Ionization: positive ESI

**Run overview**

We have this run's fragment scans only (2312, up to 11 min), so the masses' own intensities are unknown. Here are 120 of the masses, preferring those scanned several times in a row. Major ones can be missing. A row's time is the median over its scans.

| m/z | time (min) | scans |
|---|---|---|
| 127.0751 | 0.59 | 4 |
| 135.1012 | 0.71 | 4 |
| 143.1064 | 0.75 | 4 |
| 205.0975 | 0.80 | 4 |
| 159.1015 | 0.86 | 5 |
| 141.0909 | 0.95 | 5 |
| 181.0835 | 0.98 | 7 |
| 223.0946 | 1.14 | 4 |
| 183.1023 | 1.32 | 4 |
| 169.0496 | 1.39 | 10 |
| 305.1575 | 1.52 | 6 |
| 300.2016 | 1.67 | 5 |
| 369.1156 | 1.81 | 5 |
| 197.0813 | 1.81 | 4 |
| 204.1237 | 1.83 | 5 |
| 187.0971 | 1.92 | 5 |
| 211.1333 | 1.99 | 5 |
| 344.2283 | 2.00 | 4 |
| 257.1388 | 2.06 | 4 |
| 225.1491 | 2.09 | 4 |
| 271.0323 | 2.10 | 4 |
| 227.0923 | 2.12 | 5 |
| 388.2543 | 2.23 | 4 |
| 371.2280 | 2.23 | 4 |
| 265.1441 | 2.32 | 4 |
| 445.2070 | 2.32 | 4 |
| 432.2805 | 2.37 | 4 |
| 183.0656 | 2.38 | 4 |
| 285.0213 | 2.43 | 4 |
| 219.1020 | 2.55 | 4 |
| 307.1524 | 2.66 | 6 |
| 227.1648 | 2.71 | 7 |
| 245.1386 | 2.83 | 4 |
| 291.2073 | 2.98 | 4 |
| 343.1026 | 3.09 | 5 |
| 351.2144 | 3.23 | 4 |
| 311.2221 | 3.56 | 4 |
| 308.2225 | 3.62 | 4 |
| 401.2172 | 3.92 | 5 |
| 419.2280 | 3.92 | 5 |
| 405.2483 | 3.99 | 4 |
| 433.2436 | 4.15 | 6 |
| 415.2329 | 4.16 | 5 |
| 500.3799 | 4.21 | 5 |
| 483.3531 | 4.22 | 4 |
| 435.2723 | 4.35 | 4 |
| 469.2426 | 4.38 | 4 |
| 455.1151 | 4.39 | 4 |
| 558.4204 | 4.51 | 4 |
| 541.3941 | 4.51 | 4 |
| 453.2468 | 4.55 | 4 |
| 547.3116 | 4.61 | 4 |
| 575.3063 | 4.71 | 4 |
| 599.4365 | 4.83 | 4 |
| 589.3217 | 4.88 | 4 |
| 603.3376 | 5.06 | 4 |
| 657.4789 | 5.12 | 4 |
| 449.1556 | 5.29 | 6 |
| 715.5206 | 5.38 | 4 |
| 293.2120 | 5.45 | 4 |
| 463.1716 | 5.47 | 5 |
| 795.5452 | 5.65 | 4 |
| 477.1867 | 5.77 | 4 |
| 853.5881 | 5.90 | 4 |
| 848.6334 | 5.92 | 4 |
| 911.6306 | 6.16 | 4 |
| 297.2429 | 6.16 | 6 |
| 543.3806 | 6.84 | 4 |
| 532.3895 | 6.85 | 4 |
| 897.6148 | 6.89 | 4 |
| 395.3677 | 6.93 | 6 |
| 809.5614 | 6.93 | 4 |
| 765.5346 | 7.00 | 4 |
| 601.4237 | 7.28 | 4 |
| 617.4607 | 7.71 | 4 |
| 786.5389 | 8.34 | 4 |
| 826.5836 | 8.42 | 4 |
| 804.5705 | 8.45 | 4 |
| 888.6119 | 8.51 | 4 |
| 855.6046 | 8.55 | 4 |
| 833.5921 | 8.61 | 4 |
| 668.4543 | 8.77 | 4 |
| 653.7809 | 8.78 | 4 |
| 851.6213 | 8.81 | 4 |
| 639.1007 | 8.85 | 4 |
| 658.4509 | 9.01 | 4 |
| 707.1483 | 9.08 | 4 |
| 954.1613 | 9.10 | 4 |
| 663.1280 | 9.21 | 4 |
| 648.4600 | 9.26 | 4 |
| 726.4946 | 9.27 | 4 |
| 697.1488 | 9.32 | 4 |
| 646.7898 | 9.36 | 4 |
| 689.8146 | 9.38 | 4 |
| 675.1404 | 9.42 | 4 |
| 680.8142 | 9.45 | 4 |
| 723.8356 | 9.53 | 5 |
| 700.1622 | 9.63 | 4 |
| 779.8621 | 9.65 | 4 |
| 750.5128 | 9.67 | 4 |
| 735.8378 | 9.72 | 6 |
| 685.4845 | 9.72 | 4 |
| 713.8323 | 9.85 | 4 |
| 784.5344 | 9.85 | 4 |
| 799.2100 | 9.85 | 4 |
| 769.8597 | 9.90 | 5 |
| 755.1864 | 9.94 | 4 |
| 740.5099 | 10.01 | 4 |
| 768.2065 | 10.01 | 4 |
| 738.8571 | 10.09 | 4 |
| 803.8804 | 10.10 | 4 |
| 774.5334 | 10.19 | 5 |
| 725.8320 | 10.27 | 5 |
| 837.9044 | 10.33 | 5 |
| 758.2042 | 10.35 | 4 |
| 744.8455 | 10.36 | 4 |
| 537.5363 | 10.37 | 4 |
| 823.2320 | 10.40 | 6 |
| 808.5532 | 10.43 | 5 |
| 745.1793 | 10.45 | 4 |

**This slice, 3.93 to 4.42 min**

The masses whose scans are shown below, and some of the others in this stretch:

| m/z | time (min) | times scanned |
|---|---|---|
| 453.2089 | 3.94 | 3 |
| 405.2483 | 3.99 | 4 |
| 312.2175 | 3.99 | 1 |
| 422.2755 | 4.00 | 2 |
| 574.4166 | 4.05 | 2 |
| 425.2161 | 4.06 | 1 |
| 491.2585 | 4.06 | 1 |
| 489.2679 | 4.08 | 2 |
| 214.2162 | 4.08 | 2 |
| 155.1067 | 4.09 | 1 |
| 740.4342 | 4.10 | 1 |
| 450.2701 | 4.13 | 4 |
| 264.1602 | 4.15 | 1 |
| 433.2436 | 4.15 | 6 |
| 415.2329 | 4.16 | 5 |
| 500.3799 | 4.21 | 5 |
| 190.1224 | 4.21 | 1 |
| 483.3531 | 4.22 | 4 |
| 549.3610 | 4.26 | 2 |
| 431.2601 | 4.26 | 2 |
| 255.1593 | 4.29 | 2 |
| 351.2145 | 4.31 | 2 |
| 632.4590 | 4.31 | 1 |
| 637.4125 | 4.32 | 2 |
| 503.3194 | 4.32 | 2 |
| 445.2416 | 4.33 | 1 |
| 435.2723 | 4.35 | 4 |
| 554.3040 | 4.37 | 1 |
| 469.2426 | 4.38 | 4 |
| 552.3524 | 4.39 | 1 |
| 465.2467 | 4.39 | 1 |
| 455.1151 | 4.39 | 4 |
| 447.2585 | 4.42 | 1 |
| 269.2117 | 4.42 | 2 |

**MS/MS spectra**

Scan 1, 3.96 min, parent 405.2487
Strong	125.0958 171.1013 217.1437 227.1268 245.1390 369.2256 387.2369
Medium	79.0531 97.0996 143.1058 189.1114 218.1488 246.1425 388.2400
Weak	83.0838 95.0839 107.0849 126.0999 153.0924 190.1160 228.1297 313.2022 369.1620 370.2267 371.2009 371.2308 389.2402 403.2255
Tentative composition C20H37O8+.
Peak formulas, by exact mass:
- 387.2369 C20H35O7+
- 369.2256 C20H33O6+
- 245.1390 C12H21O5+
- 227.1268 C12H19O4+
- 217.1437 C11H21O4+
- 189.1114 C9H17O4+
- 171.1013 C9H15O3+
- 143.1058 C8H15O2+
- 125.0958 C8H13O+

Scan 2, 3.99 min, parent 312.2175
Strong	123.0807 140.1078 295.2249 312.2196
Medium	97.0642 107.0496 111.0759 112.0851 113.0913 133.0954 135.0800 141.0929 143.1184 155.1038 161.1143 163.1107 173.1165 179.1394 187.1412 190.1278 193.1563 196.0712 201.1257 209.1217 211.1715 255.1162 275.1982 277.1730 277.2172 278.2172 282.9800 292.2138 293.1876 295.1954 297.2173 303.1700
Fragments with one fitting formula: 135.0800 C9H11O+, 123.0807 C8H11O+, 107.0496 C7H7O+.

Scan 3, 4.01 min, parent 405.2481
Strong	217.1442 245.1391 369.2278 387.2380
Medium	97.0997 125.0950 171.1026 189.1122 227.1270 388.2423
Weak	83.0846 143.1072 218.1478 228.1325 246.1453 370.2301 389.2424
Tentative composition C20H37O8+.
Peak formulas, by exact mass:
- 387.2380 C20H35O7+
- 369.2278 C20H33O6+
- 227.1270 C12H19O4+
- 189.1122 C9H17O4+
- 125.0950 C8H13O+

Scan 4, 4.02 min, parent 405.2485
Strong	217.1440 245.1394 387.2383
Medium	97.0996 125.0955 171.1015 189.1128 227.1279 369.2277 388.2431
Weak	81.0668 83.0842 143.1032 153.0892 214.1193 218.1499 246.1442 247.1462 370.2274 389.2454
Tentative composition C20H37O8+.
Peak formulas, by exact mass:
- 387.2383 C20H35O7+
- 369.2277 C20H33O6+
- 227.1279 C12H19O4+
- 217.1440 C11H21O4+
- 189.1128 C9H17O4+
- 171.1015 C9H15O3+
- 125.0955 C8H13O+

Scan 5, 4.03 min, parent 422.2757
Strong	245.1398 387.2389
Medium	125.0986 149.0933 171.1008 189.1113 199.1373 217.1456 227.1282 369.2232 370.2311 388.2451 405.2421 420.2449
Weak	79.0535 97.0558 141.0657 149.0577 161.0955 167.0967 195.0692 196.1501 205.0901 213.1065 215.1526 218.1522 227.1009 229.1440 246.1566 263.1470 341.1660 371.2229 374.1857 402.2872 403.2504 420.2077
Tentative composition C20H40NO8+. Another ion of the same compound would help confirm this.

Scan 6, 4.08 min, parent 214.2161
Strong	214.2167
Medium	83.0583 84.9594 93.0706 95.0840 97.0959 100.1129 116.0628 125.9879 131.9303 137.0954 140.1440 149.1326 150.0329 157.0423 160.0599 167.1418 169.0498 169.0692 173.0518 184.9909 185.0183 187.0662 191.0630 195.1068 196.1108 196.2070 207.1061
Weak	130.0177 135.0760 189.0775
Tentative composition C13H28NO+. This scan alone may not settle the call.

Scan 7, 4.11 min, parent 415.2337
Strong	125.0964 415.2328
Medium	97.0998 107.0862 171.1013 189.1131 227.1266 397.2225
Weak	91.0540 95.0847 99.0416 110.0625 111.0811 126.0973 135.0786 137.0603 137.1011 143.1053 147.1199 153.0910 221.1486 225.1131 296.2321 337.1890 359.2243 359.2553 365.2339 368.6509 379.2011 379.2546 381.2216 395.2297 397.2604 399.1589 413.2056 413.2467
Composition C21H35O8+; not identified further. Possibly formed in the source.

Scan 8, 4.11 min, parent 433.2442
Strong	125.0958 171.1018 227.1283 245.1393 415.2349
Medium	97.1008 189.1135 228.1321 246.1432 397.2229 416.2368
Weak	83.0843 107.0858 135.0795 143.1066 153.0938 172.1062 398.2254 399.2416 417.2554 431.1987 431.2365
Tentative composition C21H37O9+. This scan alone may not settle the call.

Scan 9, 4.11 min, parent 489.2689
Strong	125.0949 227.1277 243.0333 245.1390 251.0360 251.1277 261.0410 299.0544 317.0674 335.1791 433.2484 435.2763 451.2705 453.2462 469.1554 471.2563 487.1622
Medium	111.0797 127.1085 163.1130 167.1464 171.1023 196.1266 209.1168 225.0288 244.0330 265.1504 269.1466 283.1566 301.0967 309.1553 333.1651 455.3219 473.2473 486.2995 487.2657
Tentative composition C24H41O10+. This scan alone may not settle the call.

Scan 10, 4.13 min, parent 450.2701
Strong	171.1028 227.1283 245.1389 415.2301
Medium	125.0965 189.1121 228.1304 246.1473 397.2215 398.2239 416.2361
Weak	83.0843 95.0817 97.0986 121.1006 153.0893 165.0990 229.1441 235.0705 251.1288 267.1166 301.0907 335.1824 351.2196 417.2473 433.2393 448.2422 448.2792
Tentative composition C21H40NO9+.
Peak formulas, by exact mass:
- 415.2301 C21H35O8+
- 397.2215 C21H33O7+
- 246.1473 C15H20NO2+
- 245.1389 C12H21O5+
- 227.1283 C12H19O4+
- 189.1121 C9H17O4+
- 125.0965 C8H13O+

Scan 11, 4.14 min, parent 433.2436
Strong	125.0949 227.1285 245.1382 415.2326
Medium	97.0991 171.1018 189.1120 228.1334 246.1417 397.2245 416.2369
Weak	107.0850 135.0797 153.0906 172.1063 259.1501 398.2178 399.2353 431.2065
Tentative composition C21H37O9+. This scan alone may not settle the call.
Peak formulas, by exact mass:
- 415.2326 C21H35O8+
- 245.1382 C12H21O5+
- 189.1120 C9H17O4+
- 171.1018 C9H15O3+
- 153.0906 C9H13O2+
- 125.0949 C8H13O+

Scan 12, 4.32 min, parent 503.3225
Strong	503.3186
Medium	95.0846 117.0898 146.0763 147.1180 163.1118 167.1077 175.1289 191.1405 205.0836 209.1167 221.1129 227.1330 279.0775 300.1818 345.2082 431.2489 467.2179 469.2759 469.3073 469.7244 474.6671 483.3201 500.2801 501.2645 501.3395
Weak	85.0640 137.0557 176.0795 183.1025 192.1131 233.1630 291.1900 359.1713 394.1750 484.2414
Fragments with one fitting formula: 163.1118 C11H15O+, 95.0846 C7H11+.

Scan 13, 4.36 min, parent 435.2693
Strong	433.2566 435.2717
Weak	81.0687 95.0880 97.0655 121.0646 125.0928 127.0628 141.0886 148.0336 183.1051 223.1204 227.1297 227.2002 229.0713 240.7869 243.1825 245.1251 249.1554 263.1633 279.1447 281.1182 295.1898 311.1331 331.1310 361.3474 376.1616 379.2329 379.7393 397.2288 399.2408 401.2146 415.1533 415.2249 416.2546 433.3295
Tentative composition C23H40NaO6+. This scan alone may not settle the call.

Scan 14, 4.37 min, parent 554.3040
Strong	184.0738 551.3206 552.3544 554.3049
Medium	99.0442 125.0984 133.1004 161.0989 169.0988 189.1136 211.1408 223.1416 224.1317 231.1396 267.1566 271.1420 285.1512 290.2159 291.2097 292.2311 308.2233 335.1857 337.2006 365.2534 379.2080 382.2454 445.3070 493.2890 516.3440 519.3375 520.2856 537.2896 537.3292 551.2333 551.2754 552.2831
Fragments with one fitting formula: 133.1004 C10H13+, 99.0442 C5H7O2+.

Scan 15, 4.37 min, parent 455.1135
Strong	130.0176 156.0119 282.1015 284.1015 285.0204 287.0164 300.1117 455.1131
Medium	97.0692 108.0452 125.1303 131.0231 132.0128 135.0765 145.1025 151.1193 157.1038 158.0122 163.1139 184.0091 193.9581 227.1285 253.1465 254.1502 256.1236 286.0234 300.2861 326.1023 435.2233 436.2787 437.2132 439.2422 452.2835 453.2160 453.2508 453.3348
C19H24ClN4O5S+; most likely C19H23ClN4O5S as [M+H]+. No structure assigned.
Peak formulas, by exact mass:
- 455.1131 precursor
- 326.1023 C18H16NO5+
- 287.0164 C9H8ClN4O5+
- 285.0204 C10H10ClN4O2S+
- 227.1285 C13H15N4+
- 157.1038 C9H17S+
- 156.0119 C6H6NO2S+
- 151.1193 C4H15N4O2+
- 135.0765 C4H11N2O3+
- 108.0452 C6H6NO+
Ranked candidates for C19H23ClN4O5S [M+H]+:
- O=C(O)CCCCCCCC(=O)Nc1ccc(S(=O)(=O)Nc2ccc(Cl)nn2)cc1 (in silico) (0.18)
- something else (0.82)

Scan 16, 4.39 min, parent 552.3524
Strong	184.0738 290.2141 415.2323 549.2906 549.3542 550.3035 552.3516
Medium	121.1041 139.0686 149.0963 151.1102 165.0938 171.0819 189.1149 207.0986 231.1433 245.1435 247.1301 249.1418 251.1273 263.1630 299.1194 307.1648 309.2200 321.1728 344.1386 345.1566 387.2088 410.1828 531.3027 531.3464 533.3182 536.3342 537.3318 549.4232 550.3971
Fragments with one fitting formula: 149.0963 C10H13O+.

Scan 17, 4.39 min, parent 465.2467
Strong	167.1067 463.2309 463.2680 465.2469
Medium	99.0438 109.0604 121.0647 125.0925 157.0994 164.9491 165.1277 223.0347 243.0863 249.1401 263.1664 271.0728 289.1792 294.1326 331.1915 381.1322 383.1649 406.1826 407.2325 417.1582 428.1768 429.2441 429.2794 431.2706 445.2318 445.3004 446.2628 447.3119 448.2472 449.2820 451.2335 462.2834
Fragments with one fitting formula: 167.1067 C10H15O2+, 165.1277 C11H17O+, 121.0647 C8H9O+, 99.0438 C5H7O2+.

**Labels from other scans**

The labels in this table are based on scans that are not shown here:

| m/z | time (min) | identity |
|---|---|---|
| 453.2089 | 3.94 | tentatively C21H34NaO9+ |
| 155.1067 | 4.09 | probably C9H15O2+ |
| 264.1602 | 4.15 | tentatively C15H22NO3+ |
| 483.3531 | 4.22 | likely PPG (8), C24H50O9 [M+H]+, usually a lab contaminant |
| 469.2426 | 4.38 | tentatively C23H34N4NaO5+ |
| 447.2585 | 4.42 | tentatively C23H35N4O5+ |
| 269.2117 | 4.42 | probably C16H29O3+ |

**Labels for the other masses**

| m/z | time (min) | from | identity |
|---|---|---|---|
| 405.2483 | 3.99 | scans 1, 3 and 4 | tentatively C20H37O8+ |
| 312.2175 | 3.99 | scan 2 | unlabelled |
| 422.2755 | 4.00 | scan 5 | tentatively C20H40NO8+ |
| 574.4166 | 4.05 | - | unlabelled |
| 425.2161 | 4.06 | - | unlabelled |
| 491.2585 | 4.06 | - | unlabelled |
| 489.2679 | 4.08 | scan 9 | tentatively C24H41O10+ |
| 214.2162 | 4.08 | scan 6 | tentatively C13H28NO+ |
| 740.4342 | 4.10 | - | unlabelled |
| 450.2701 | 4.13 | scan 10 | tentatively C21H40NO9+ |
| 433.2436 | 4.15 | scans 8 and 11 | tentatively C21H37O9+ |
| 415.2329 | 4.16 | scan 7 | probably C21H35O8+ |
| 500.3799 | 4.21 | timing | probably [M+NH4]+ of the molecule that gives 483.3531 (likely PPG (8)), usually a lab contaminant |
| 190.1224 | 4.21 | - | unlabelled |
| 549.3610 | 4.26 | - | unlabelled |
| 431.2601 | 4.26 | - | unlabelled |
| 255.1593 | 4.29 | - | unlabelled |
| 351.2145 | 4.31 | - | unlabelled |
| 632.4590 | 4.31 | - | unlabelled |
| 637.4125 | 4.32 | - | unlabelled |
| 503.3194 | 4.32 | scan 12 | unlabelled |
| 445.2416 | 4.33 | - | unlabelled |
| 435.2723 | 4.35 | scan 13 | tentatively C23H40NaO6+ |
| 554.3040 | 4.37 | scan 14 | unlabelled |
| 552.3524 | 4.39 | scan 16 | unlabelled |
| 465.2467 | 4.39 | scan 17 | unlabelled |
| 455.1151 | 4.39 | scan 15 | probably C19H23ClN4O5S [M+H]+ |

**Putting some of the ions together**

- At 4.22 min, 2 masses probably come from one molecule, likely PPG (8) (C24H50O9), usually a lab contaminant: 483.3531 [M+H]+ and 500.3799 [M+NH4]+.